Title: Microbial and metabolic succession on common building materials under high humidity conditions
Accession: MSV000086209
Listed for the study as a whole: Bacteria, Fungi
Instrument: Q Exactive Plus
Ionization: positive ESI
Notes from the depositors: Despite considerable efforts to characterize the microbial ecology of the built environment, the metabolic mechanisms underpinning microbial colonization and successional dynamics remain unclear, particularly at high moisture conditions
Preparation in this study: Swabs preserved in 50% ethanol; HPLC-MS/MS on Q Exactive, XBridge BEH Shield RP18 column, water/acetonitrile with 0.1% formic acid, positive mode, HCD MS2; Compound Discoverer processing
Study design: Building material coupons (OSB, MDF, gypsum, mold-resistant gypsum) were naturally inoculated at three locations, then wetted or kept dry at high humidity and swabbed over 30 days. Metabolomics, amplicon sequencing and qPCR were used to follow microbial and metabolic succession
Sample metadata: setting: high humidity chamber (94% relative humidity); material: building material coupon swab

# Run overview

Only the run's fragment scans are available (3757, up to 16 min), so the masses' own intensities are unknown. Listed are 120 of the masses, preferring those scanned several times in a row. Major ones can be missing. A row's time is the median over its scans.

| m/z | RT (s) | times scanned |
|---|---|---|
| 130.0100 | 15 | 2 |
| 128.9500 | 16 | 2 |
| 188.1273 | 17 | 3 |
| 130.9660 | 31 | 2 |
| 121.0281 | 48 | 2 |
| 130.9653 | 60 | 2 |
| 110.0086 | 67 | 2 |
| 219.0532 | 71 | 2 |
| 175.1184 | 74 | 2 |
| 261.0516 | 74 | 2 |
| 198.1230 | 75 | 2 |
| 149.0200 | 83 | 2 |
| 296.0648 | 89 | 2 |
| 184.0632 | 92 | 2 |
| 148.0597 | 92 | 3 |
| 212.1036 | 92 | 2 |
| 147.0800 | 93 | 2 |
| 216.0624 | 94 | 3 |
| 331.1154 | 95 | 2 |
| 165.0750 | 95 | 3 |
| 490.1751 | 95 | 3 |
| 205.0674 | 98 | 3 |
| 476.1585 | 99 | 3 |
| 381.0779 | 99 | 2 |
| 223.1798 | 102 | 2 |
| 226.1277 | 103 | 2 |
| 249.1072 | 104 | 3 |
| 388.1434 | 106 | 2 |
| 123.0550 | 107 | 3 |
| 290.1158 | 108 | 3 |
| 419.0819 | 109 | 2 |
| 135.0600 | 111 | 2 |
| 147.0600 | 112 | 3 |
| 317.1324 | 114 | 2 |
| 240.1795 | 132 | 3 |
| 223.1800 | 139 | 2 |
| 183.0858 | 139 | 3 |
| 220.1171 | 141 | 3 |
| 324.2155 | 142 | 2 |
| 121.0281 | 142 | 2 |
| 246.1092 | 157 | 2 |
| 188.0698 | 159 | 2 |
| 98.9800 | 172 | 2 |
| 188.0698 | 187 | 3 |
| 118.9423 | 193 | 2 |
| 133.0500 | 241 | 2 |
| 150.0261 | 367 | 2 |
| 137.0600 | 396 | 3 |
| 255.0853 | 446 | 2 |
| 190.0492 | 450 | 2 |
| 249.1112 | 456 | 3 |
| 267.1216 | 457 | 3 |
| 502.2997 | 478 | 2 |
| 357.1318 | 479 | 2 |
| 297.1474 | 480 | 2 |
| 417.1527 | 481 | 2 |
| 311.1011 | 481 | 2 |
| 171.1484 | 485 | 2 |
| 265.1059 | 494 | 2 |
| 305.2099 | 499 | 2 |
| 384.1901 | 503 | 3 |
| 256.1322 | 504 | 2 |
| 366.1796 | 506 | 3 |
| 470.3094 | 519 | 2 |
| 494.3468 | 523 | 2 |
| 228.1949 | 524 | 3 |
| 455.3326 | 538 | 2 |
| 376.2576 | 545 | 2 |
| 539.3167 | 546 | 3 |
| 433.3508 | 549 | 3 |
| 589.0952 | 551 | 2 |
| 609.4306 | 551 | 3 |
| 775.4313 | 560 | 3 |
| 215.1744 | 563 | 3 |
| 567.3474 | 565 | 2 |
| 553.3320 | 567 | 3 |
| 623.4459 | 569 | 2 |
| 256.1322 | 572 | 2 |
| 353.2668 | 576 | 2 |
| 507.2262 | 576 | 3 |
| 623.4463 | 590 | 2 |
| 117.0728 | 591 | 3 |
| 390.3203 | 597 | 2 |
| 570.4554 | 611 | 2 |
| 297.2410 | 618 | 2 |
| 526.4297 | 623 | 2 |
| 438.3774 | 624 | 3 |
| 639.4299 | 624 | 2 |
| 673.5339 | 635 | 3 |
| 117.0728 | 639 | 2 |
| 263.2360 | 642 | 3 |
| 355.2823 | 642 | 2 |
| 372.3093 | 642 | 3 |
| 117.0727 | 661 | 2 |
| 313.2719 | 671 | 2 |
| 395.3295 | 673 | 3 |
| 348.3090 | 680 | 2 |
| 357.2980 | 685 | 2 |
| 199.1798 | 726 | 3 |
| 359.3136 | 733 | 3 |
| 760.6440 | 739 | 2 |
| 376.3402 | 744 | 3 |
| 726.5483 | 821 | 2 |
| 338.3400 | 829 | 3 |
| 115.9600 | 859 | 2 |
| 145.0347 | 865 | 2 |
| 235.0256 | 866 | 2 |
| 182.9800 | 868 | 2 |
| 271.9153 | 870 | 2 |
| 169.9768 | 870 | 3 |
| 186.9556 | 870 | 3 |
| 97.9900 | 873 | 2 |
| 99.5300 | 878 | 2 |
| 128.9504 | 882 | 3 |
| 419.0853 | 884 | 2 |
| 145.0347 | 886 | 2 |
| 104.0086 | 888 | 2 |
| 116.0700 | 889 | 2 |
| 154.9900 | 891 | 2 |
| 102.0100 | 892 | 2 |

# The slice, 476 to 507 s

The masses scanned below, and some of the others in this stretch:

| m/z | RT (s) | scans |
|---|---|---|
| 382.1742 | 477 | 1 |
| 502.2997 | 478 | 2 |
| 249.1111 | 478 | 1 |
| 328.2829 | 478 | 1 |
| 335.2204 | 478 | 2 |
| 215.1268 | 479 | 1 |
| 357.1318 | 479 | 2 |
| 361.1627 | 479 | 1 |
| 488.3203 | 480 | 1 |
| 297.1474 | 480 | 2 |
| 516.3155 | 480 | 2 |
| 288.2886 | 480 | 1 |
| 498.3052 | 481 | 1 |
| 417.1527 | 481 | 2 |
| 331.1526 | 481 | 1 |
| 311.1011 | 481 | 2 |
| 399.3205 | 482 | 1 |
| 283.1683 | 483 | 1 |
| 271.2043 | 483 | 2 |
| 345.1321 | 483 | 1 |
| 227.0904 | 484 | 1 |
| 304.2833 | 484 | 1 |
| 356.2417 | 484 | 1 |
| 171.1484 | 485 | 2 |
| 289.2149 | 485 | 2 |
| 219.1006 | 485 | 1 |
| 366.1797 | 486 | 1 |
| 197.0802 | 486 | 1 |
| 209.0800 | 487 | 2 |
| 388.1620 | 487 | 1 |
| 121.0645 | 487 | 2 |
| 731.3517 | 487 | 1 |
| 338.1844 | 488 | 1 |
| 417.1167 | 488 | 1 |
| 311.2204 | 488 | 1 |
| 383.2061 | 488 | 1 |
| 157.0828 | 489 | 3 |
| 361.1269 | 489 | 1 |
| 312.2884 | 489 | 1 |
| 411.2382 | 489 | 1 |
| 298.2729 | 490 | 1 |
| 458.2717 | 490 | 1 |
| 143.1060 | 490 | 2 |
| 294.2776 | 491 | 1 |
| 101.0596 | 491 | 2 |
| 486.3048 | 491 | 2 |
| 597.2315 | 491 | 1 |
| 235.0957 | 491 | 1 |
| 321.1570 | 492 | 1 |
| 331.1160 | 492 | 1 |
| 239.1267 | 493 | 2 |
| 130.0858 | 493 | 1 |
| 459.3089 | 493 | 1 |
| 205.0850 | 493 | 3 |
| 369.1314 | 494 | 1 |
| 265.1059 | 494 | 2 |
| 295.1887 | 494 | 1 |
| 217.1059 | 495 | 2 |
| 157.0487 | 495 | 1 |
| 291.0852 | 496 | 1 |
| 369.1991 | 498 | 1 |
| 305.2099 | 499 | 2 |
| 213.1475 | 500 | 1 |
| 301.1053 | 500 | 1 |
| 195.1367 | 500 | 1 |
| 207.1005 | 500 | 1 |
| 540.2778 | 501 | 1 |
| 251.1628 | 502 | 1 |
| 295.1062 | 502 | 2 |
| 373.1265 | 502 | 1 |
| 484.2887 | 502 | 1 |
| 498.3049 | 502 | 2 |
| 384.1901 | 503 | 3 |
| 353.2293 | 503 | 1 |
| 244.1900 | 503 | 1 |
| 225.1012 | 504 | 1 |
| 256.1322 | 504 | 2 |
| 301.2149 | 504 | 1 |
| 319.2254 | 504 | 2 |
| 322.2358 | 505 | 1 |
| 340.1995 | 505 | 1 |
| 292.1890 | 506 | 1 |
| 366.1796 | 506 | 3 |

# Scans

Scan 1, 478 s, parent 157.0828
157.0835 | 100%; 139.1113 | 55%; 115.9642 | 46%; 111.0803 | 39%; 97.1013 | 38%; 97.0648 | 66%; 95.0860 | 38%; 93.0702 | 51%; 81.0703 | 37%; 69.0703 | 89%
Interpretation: Tentative composition C6H14NaO3+. A better scan would help confirm this.

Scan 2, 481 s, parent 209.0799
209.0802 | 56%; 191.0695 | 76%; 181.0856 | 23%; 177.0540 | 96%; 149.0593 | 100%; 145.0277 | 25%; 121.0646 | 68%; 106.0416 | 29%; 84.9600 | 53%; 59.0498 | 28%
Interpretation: [M+H]+ of C11H12O4, probably Sinapaldehyde, COc1cc(C=CC=O)cc(OC)c1O.
Fragment ions: m/z 209.0802 C11H13O4+ (precursor); m/z 191.0695 C11H11O3+ loss of H2O; m/z 181.0856 C10H13O3+ loss of CO; m/z 177.0540 C10H9O3+ feruloyl acylium; m/z 149.0593 C9H9O2+ loss of C2H4O2; m/z 145.0277 C9H5O2+; m/z 121.0646 C8H9O+ loss of C3H4O3; m/z 106.0416 C7H6O+•; m/z 59.0498 C3H7O+ loss of C8H6O3
Ranked candidates for C11H12O4 [M+H]+: Sinapaldehyde, COc1cc(C=CC=O)cc(OC)c1O (76%); not listed (24%)

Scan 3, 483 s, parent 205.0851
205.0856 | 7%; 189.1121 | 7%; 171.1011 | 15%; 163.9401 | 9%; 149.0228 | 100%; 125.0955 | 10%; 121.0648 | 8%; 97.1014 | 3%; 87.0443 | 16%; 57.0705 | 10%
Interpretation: Ion formula C12H13O3+; adduct and structure open.
Fragment ions: m/z 205.0856 C12H13O3+ (precursor); m/z 149.0228 C8H5O3+ loss of C4H8; m/z 121.0648 C8H9O+ loss of C4H4O2; m/z 87.0443 C4H7O2+ loss of C8H6O; m/z 57.0705 C4H9+ loss of C8H4O3

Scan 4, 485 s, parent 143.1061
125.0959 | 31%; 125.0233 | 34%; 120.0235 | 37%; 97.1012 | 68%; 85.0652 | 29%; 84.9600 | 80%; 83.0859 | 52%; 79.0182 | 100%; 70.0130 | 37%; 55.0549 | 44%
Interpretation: Likely formula C8H14O2 ([M+H]+, ion C8H15O2+).

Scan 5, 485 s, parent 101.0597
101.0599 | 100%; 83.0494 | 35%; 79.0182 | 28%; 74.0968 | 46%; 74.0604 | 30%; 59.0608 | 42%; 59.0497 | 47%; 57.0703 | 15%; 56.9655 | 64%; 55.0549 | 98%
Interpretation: Likely formula C5H8O2 ([M+H]+, ion C5H9O2+).

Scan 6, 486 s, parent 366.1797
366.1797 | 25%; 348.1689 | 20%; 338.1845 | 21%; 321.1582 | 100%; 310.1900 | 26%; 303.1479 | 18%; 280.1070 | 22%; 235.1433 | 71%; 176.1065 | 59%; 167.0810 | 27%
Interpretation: Neutral formula C21H23N3O3 ([M+H]+); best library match Brevianamide A, SMILES CC1(C)C2CC34CCCN3C(=O)C2(CC12Nc1ccccc1C2=O)NC4=O. A positional isomer or stereoisomer could give the same spectrum.
Fragment ions: m/z 366.1797 C21H24N3O3+ (precursor); m/z 348.1689 C21H22N3O2+ loss of H2O; m/z 338.1845 C20H24N3O2+ loss of CO; m/z 321.1582 C20H21N2O2+ loss of CH3NO; m/z 310.1900 C19H24N3O+ loss of C2O2; m/z 303.1479 C20H19N2O+ loss of CH5NO2; m/z 280.1070 C16H14N3O2+ loss of C5H10O; m/z 235.1433 C13H19N2O2+ loss of C8H5NO; m/z 176.1065 C11H14NO+ loss of C10H10N2O2; m/z 167.0810 C8H11N2O2+ loss of C13H13NO

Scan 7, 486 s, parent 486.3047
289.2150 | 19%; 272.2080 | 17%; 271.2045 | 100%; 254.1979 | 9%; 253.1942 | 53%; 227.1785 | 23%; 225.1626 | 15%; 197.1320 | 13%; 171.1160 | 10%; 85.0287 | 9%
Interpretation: Likely formula C25H40O8 ([M+NH4]+, ion C25H44NO8+).
Fragment ions: m/z 289.2150 C19H29O2+ loss of C6H15NO6; m/z 253.1942 C19H25+; m/z 227.1785 C17H23+; m/z 225.1626 C17H21+; m/z 197.1320 C15H17+; m/z 171.1160 C13H15+; m/z 85.0287 C4H5O2+
Ranked candidates for C25H40O8 [M+NH4]+: CC1(CCOC2OC(CO)C(O)C(O)C2O)C=C2C(=O)CC3C(C)(O)CCCC3(C)C2CC1 (15%); not listed (85%)

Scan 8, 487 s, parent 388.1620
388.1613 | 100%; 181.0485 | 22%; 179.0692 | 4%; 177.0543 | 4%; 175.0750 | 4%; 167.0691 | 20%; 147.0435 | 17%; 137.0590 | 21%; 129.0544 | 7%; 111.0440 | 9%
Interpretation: Elutes with scan 6, and the two masses fit one molecule, C21H23N3O3, as [M+H]+ there and [M+Na]+ here. Tentatively Brevianamide A, CC1(C)C2CC34CCCN3C(=O)C2(CC12Nc1ccccc1C2=O)N=C4O or a related isomer (C21H23N3O3, [M+Na]+). Likely class: Indoles and derivatives. This ion alone may not settle the call.
Fragment ions: m/z 388.1613 C21H23N3NaO3+ (precursor); m/z 181.0485 C7H7N3O3+•; m/z 179.0692 C10H11O3+; m/z 177.0543 C10H9O3+; m/z 175.0750 C11H11O2+; m/z 147.0435 C9H7O2+; m/z 137.0590 C8H9O2+; m/z 129.0544 C6H9O3+; m/z 111.0440 C6H7O2+

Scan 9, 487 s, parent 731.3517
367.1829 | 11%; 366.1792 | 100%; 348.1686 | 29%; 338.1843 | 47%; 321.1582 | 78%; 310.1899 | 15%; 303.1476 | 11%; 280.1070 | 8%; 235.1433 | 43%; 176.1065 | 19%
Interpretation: Comes out with scan 6, and the two masses fit one molecule, C21H23N3O3, as [M+H]+ there and [2M+H]+ here. So this ion is probably C42H47N6O6+.
Fragment ions: m/z 321.1582 C20H21N2O2+; m/z 310.1899 C19H24N3O+; m/z 280.1070 C16H14N3O2+; m/z 235.1433 C13H19N2O2+; m/z 176.1065 C11H14NO+

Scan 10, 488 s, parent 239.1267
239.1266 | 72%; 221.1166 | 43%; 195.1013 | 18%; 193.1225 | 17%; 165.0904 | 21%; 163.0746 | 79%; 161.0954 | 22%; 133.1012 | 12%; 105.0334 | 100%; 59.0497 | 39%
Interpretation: Likely formula C13H18O4 ([M+H]+, ion C13H19O4+).
Fragment ions: m/z 239.1266 C13H19O4+ (precursor); m/z 221.1166 C13H17O3+ loss of H2O; m/z 195.1013 C11H15O3+ loss of C2H4O; m/z 193.1225 C12H17O2+ loss of CH2O2; m/z 165.0904 C10H13O2+ loss of C3H6O2; m/z 163.0746 C10H11O2+ loss of C3H8O2; m/z 161.0954 C11H13O+ loss of C2H6O3; m/z 133.1012 C10H13+ loss of C3H6O4; m/z 105.0334 C7H5O+ loss of C6H14O3; m/z 59.0497 C3H7O+ loss of C10H12O3

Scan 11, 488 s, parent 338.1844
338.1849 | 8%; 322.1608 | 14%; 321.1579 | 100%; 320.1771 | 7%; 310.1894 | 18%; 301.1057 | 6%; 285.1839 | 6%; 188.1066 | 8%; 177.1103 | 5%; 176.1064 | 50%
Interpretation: Ion formula C20H24N3O2+; adduct and structure open.
Fragment ions: m/z 338.1849 C20H24N3O2+ (precursor); m/z 321.1579 C20H21N2O2+ loss of NH3; m/z 320.1771 C20H22N3O+ loss of H2O; m/z 310.1894 C19H24N3O+ loss of CO; m/z 188.1066 C12H14NO+ loss of C8H10N2O; m/z 176.1064 C11H14NO+ loss of C9H10N2O

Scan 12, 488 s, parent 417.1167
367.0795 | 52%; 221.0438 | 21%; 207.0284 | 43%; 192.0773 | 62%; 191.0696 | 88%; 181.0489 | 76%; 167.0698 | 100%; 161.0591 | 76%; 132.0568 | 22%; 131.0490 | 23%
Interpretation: Tentatively Cleomiscosin C, COc1cc(C2Oc3c(OC)cc4ccc(=O)oc4c3OC2CO)cc(OC)c1O or a related isomer (C21H20O9, [M+H]+).
Fragment ions: m/z 367.0795 C20H15O7+; m/z 221.0438 C11H9O5+ loss of C10H12O4; m/z 207.0284 C10H7O5+; m/z 192.0773 C11H12O3+•; m/z 191.0696 C11H11O3+; m/z 181.0489 C9H9O4+; m/z 167.0698 C9H11O3+; m/z 161.0591 C10H9O2+; m/z 132.0568 C9H8O+•; m/z 131.0490 C9H7O+
Ranked candidates for C21H20O9 [M+H]+: Cleomiscosin C, COc1cc(C2Oc3c(OC)cc4ccc(=O)oc4c3OC2CO)cc(OC)c1O (16%); Aleuritin, COc1cc(C2Oc3c(OC)cc4oc(=O)ccc4c3OC2CO)cc(OC)c1O (4%); Clemiscosin D, COc1cc(C2Oc3c(c(OC)cc4ccc(=O)oc34)OC2CO)cc(OC)c1O (4%); not listed (76%)

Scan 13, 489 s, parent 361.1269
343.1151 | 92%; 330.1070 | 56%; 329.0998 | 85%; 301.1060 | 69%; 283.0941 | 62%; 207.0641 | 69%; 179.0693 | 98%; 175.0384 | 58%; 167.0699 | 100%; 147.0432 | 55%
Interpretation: Ion formula C19H21O7+; adduct and structure open.
Fragment ions: m/z 329.0998 C18H17O6+ loss of CH4O; m/z 301.1060 C17H17O5+ loss of C2H4O2; m/z 207.0641 C11H11O4+ loss of C8H10O3; m/z 179.0693 C10H11O3+ loss of C9H10O4; m/z 175.0384 C10H7O3+ loss of C9H14O4; m/z 167.0699 C9H11O3+ loss of C10H10O4; m/z 147.0432 C9H7O2+

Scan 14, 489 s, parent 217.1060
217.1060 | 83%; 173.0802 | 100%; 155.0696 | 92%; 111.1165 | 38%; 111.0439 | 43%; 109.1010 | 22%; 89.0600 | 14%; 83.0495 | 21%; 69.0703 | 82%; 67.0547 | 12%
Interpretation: Ion formula C10H17O5+; adduct and structure open.
Fragment ions: m/z 217.1060 C10H17O5+ (precursor); m/z 173.0802 C8H13O4+ loss of C2H4O; m/z 155.0696 C8H11O3+ loss of C2H6O2; m/z 111.1165 C8H15+ loss of C2H2O5; m/z 111.0439 C6H7O2+ loss of C4H10O3; m/z 109.1010 C8H13+ loss of C2H4O5; m/z 89.0600 C4H9O2+ loss of C6H8O3; m/z 83.0495 C5H7O+ loss of C5H10O4; m/z 69.0703 C5H9+ loss of C5H8O5; m/z 67.0547 C5H7+ loss of C5H10O5

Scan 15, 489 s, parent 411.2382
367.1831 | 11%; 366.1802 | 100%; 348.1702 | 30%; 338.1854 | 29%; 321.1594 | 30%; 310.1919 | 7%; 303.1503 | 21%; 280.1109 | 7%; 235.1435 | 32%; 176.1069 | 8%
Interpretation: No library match. Ranked ion formulas (unconfirmed): C23H31N4O3+ 0.25. Precursor loses C2H7N to 366.1802.

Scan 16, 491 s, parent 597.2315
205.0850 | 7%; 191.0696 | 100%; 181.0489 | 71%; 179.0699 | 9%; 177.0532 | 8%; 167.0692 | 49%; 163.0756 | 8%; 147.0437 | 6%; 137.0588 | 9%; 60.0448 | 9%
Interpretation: Level 3: related to the [M+H]+ ion of HDPP-syringaresinol, COc1cc(C(=O)C(CO)Oc2c(OC)cc(C3OCC4C(c5cc(OC)c(O)c(OC)c5)OCC34)cc2OC)cc(OC)c1O, with -CH2O2 (-46.0055 Da). 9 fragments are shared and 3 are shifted. So [M+H]+ of C32H36O11. The scaffold is a hypothesis.
Fragment ions: m/z 205.0850 C12H13O3+; m/z 191.0696 C11H11O3+; m/z 181.0489 C9H9O4+; m/z 179.0699 C10H11O3+; m/z 167.0692 C9H11O3+; m/z 163.0756 C10H11O2+; m/z 137.0588 C8H9O2+

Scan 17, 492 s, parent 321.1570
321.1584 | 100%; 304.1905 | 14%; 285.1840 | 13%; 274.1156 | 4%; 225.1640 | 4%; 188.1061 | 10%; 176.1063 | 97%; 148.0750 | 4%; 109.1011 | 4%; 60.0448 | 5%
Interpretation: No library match. Ranked ion formulas (unconfirmed): C20H21N2O2+ 0.09. By mass alone: 60.0448 C2H6NO+.

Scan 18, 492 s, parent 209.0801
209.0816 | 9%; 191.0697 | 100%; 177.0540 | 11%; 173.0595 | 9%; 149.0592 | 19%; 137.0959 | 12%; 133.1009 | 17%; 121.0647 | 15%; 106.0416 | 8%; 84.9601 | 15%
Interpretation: Ion formula C11H13O4+; adduct and structure open.
Fragment ions: m/z 209.0816 C11H13O4+ (precursor); m/z 191.0697 C11H11O3+ loss of H2O; m/z 177.0540 C10H9O3+ loss of CH4O; m/z 173.0595 C11H9O2+ loss of 2 H2O; m/z 149.0592 C9H9O2+ loss of C2H4O2; m/z 137.0959 C9H13O+ loss of C2O3; m/z 121.0647 C8H9O+ loss of C3H4O3

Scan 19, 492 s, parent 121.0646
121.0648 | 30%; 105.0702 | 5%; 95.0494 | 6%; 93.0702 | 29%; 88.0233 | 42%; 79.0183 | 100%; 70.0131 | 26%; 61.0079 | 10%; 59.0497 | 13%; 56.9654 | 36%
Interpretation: Ion formula C8H9O+; adduct and structure open.
Fragment ions: m/z 121.0648 C8H9O+ (precursor); m/z 95.0494 C6H7O+ loss of C2H2; m/z 93.0702 C7H9+ loss of CO; m/z 79.0183 C5H3O+ loss of C3H6

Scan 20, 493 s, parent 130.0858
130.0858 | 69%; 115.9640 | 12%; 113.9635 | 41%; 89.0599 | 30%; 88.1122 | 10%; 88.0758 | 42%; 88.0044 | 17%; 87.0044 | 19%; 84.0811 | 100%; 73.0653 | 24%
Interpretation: Likely formula C6H11NO2 ([M+H]+, ion C6H12NO2+).
Fragment ions: m/z 130.0858 C6H12NO2+ (precursor); m/z 89.0599 C4H9O2+ loss of C2H3N; m/z 88.0758 C4H10NO+ loss of C2H2O; m/z 84.0811 C5H10N+ loss of CH2O2; m/z 73.0653 C4H9O+ loss of C2H3NO
Ranked candidates for C6H11NO2 [M+H]+: Pipecolic acid, O=C(O)C1CCCCN1 (19%); cycloleucine, NC1(C(=O)O)CCCC1 (7%); N-Methyl-L-proline, CN1CCCC1C(=O)O (4%); 2-iminohexanoic acid, CCCCC(=N)C(=O)O (4%); not listed (66%)

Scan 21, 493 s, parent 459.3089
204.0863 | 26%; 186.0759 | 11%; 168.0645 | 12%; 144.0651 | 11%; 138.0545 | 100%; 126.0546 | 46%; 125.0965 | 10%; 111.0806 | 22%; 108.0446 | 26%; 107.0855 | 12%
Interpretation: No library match. Formula: undetermined. By mass alone: 144.0651 C6H10NO3+, 125.0965 C8H13O+, 111.0806 C7H11O+, 108.0446 C6H6NO+, 107.0855 C8H11+.

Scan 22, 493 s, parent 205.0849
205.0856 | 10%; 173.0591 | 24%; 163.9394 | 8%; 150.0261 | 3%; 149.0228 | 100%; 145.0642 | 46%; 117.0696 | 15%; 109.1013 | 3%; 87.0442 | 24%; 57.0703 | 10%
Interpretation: Ion formula C12H13O3+; adduct and structure open.
Fragment ions: m/z 205.0856 C12H13O3+ (precursor); m/z 173.0591 C11H9O2+ loss of CH4O; m/z 149.0228 C8H5O3+ loss of C4H8; m/z 145.0642 C10H9O+ loss of C2H4O2; m/z 117.0696 C9H9+ loss of C3H4O3; m/z 87.0442 C4H7O2+ loss of C8H6O; m/z 57.0703 C4H9+ loss of C8H4O3

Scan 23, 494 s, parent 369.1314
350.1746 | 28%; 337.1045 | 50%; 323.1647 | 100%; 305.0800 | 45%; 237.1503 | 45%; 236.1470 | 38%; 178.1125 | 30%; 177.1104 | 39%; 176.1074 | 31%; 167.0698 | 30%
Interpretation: Tentative composition C21H21O6+. Some main peaks are unassigned, so the spectrum may be mixed.

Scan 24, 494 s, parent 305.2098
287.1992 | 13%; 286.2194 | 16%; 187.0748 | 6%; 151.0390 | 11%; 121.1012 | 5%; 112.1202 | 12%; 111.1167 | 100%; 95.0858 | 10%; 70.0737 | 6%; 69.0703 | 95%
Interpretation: Ion formula C19H29O3+; adduct and structure open.
Fragment ions: m/z 287.1992 C19H27O2+ loss of H2O; m/z 151.0390 C8H7O3+ loss of C11H22; m/z 121.1012 C9H13+ loss of C10H16O3; m/z 111.1167 C8H15+ loss of C11H14O3; m/z 95.0858 C7H11+; m/z 69.0703 C5H9+

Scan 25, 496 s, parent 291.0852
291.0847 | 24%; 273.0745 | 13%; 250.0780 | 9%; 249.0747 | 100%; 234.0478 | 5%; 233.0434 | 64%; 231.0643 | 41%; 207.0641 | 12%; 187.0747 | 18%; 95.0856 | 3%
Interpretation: Level 2: Fonsecin | C15H14O6 | [M+H]+ | COc1cc(O)cc2cc3c(c(O)c12)C(=O)CC(C)(O)O3.
Fragment ions: m/z 291.0847 C15H15O6+ (precursor); m/z 273.0745 C15H13O5+ loss of H2O; m/z 249.0747 C13H13O5+ loss of C2H2O; m/z 233.0434 C12H9O5+ loss of C3H6O; m/z 231.0643 C13H11O4+ loss of C2H4O2; m/z 207.0641 C11H11O4+ loss of C4H4O2

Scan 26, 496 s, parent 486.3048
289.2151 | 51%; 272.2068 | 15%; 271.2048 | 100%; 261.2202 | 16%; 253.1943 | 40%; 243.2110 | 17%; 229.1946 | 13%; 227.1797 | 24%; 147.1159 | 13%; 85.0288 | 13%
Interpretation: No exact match. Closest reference: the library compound, CC1(CCOC2OC(CO)C(O)C(O)C2O)CCC23OC2(C1)C(O)CC1C(C)(C(=O)O)CCCC13C ([M+NH4]+ 532.3116), shifted by -46.0055 (-CH2O2). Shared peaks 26, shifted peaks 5. So [M+NH4]+ of C25H40O8. The scaffold is a hypothesis.
Fragment ions: m/z 289.2151 C19H29O2+ loss of C6H15NO6; m/z 261.2202 C18H29O+; m/z 253.1943 C19H25+; m/z 243.2110 C18H27+; m/z 227.1797 C17H23+; m/z 147.1159 C11H15+; m/z 85.0288 C4H5O2+

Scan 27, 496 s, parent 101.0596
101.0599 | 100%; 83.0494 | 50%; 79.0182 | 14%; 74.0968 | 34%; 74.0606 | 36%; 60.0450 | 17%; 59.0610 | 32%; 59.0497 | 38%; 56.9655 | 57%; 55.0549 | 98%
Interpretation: Likely formula C5H8O2 ([M+H]+, ion C5H9O2+).
Fragment ions: m/z 101.0599 C5H9O2+ (precursor); m/z 83.0494 C5H7O+ loss of H2O; m/z 59.0497 C3H7O+ loss of C2H2O; m/z 55.0549 C4H7+ loss of CH2O2
Ranked candidates for C5H8O2 [M+H]+: Acetylacetone, CC(=O)CC(C)=O (21%); Gamma-Valerolactone, CC1CCC(=O)O1 (4%); 3,3-Dimethylacrylic acid, CC(C)=CC(=O)O (4%); Glutaraldehyde, O=CCCCC=O (4%); Tiglic acid, CC=C(C)C(=O)O (3%); not listed (64%)

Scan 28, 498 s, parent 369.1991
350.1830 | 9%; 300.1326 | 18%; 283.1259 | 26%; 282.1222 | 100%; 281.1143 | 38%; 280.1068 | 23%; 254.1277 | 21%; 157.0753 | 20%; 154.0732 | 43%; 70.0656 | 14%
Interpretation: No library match. Ranked ion formulas (unconfirmed): C18H29N2O6+ 0.23. By mass alone: 157.0753 C10H9N2+, 70.0656 C4H8N+.

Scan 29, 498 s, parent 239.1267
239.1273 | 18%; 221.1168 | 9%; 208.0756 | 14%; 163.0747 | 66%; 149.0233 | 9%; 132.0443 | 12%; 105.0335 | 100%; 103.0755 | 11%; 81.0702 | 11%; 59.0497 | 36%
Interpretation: Likely formula C13H18O4 ([M+H]+, ion C13H19O4+).
Fragment ions: m/z 239.1273 C13H19O4+ (precursor); m/z 221.1168 C13H17O3+ loss of H2O; m/z 163.0747 C10H11O2+ loss of C3H8O2; m/z 105.0335 C7H5O+ loss of C6H14O3; m/z 103.0755 C5H11O2+ loss of C8H8O2; m/z 81.0702 C6H9+ loss of C7H10O4; m/z 59.0497 C3H7O+ loss of C10H12O3
Ranked candidates for C13H18O4 [M+H]+: 2-[2-(2-methoxyethoxy)ethoxy]-1-phenylethanone, COCCOCCOCC(=O)c1ccccc1 (14%); 1-(2-hydroxypropoxy)propan-2-yl benzoate, CC(O)COCC(C)OC(=O)c1ccccc1 (9%); not listed (77%)

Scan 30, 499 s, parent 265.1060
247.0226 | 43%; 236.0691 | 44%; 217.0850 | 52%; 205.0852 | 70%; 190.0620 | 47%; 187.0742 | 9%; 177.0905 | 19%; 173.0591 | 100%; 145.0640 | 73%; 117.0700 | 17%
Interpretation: Ion formula C14H17O5+; adduct and structure open.
Fragment ions: m/z 217.0850 C13H13O3+ loss of CH4O2; m/z 205.0852 C12H13O3+ loss of C2H4O2; m/z 190.0620 C11H10O3+•; m/z 187.0742 C12H11O2+ loss of C2H6O3; m/z 177.0905 C11H13O2+ loss of C3H4O3; m/z 173.0591 C11H9O2+ loss of C3H8O3; m/z 145.0640 C10H9O+ loss of C4H8O4; m/z 117.0700 C9H9+ loss of C5H8O5

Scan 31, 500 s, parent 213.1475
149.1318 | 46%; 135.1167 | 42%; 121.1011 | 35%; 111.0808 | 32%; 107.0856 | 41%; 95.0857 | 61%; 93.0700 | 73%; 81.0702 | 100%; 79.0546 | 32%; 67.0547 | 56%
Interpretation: Ion formula C12H21O3+; adduct and structure open.
Fragment ions: m/z 149.1318 C11H17+ loss of CH2O2 + H2O; m/z 135.1167 C10H15+ loss of C2H6O3; m/z 121.1011 C9H13+ loss of C3H8O3; m/z 111.0808 C7H11O+ loss of C5H10O2; m/z 107.0856 C8H11+ loss of C4H10O3; m/z 95.0857 C7H11+ loss of C5H10O3; m/z 93.0700 C7H9+ loss of C5H12O3; m/z 81.0702 C6H9+ loss of C6H12O3; m/z 79.0546 C6H7+ loss of C6H14O3; m/z 67.0547 C5H7+ loss of C7H14O3

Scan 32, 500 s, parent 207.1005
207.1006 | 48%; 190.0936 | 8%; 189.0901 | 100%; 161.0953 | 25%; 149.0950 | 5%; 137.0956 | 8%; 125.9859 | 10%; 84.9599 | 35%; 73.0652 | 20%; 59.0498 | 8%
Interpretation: Likely formula C12H14O3 ([M+H]+, ion C12H15O3+).
Fragment ions: m/z 207.1006 C12H15O3+ (precursor); m/z 189.0901 C12H13O2+ loss of H2O; m/z 161.0953 C11H13O+ loss of CH2O2; m/z 149.0950 C10H13O+ loss of C2H2O2; m/z 137.0956 C9H13O+ loss of C3H2O2; m/z 73.0652 C4H9O+ loss of C8H6O2; m/z 59.0498 C3H7O+ loss of C9H8O2

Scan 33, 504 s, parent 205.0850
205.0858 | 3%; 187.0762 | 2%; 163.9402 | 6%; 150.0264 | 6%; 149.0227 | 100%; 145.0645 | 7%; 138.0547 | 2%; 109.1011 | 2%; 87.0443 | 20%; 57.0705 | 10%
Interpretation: Ion formula C12H13O3+; adduct and structure open.
Fragment ions: m/z 205.0858 C12H13O3+ (precursor); m/z 149.0227 C8H5O3+ loss of C4H8; m/z 145.0645 C10H9O+ loss of C2H4O2; m/z 87.0443 C4H7O2+ loss of C8H6O; m/z 57.0705 C4H9+ loss of C8H4O3

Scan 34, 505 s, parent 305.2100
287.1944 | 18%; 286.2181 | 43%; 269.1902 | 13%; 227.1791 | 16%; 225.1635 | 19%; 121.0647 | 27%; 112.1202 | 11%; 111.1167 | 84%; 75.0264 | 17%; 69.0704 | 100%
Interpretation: Likely formula C19H28O3 ([M+H]+, ion C19H29O3+).
Fragment ions: m/z 269.1902 C19H25O+ loss of 2 H2O; m/z 227.1791 C17H23+ loss of C2H6O3; m/z 225.1635 C17H21+; m/z 121.0647 C8H9O+ loss of C11H20O2; m/z 111.1167 C8H15+ loss of C11H14O3; m/z 69.0704 C5H9+

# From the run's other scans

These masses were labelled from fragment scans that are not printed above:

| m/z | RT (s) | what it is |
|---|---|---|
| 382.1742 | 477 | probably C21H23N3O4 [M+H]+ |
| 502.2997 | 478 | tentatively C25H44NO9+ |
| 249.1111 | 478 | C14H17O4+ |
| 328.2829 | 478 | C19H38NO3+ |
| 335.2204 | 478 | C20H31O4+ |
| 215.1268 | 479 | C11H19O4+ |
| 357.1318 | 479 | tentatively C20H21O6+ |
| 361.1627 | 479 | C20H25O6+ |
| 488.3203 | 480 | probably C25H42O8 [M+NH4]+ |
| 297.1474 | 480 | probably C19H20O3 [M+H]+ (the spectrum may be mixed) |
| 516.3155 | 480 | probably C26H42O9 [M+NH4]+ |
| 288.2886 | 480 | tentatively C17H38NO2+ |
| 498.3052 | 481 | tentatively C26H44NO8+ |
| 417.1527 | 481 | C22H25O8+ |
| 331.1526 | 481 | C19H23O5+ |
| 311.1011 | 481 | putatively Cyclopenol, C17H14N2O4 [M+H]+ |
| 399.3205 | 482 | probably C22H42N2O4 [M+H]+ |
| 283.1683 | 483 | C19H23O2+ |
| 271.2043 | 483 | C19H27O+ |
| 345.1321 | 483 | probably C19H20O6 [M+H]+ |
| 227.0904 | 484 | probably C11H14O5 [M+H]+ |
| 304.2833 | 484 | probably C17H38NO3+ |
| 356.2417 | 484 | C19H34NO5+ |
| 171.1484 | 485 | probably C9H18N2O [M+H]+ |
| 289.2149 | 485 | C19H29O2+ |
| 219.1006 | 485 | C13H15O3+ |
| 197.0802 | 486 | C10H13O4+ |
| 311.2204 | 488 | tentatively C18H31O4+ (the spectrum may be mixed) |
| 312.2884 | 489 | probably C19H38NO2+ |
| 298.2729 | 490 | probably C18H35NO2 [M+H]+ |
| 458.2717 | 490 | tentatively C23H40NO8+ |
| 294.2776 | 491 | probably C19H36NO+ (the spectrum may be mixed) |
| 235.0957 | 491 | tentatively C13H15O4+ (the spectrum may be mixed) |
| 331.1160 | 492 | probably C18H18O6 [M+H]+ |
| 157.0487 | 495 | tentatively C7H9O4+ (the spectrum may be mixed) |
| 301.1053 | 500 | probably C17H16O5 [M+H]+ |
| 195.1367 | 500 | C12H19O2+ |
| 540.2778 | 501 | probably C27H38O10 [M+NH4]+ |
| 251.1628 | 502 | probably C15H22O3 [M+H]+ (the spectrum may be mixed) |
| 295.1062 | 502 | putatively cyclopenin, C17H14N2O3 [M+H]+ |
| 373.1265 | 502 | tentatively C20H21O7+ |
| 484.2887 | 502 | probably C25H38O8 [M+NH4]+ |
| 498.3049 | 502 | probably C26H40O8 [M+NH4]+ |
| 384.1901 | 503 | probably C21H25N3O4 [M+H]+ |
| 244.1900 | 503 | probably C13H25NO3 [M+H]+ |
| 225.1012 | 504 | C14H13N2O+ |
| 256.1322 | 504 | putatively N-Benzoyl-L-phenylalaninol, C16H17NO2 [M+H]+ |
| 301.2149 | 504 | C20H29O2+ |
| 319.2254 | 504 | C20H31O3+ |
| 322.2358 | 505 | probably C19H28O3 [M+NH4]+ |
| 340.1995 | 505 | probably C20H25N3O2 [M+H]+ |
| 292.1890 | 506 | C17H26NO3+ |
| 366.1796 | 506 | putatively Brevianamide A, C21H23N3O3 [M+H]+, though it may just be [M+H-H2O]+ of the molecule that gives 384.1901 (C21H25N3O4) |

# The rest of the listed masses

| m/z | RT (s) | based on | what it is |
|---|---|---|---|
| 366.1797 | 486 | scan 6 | putatively Brevianamide A, C21H23N3O3 [M+H]+ |
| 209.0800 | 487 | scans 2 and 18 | likely Sinapaldehyde, C11H12O4 [M+H]+ |
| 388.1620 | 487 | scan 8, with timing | probably [M+Na]+ of the molecule that gives 366.1797 (putatively Brevianamide A) |
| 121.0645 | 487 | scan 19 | C8H9O+ |
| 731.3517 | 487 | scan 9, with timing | probably [2M+H]+ of the molecule that gives 366.1797 (putatively Brevianamide A) |
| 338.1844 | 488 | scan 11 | C20H24N3O2+ |
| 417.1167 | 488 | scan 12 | tentatively Cleomiscosin C or an isomer, C21H20O9 [M+H]+ |
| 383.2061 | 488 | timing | probably [M+NH4]+ of the molecule that gives 366.1797 (putatively Brevianamide A) |
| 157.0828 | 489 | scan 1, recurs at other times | tentatively C6H14NaO3+ (perhaps background, or a peak's tail) |
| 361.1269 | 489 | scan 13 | C19H21O7+ |
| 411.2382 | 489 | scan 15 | unknown |
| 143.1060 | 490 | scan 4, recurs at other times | probably C8H14O2 [M+H]+ (perhaps background, or a peak's tail) |
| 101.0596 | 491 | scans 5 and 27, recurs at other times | probably C5H8O2 [M+H]+ (perhaps background, or a peak's tail) |
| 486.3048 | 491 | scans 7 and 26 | probably C25H40O8 [M+NH4]+ |
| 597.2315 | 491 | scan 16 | probably C32H36O11 [M+H]+ |
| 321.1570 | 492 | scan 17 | unknown |
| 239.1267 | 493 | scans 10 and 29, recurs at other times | probably C13H18O4 [M+H]+ (perhaps background, or a peak's tail) |
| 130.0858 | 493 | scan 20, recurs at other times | probably C6H11NO2 [M+H]+ (perhaps background, or a peak's tail) |
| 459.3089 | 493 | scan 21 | unknown |
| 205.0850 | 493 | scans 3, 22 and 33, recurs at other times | C12H13O3+ (perhaps background, or a peak's tail) |
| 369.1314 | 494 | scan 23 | tentatively C21H21O6+ (the spectrum may be mixed) |
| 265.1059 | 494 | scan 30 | C14H17O5+ |
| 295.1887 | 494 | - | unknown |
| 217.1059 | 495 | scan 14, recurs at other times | C10H17O5+ (perhaps background, or a peak's tail) |
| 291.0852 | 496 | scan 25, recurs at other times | putatively Fonsecin, C15H14O6 [M+H]+ (perhaps background, or a peak's tail) |
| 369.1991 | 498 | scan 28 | unknown |
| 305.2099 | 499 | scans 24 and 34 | probably C19H28O3 [M+H]+ |
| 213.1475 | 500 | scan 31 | C12H21O3+ |
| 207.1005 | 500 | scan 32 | probably C12H14O3 [M+H]+ |
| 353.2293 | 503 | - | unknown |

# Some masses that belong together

- At 486 s, 4 masses probably come from one molecule, putatively Brevianamide A (C21H23N3O3): 366.1797 [M+H]+, 388.1620 [M+Na]+, 383.2061 [M+NH4]+ and 731.3517 [2M+H]+.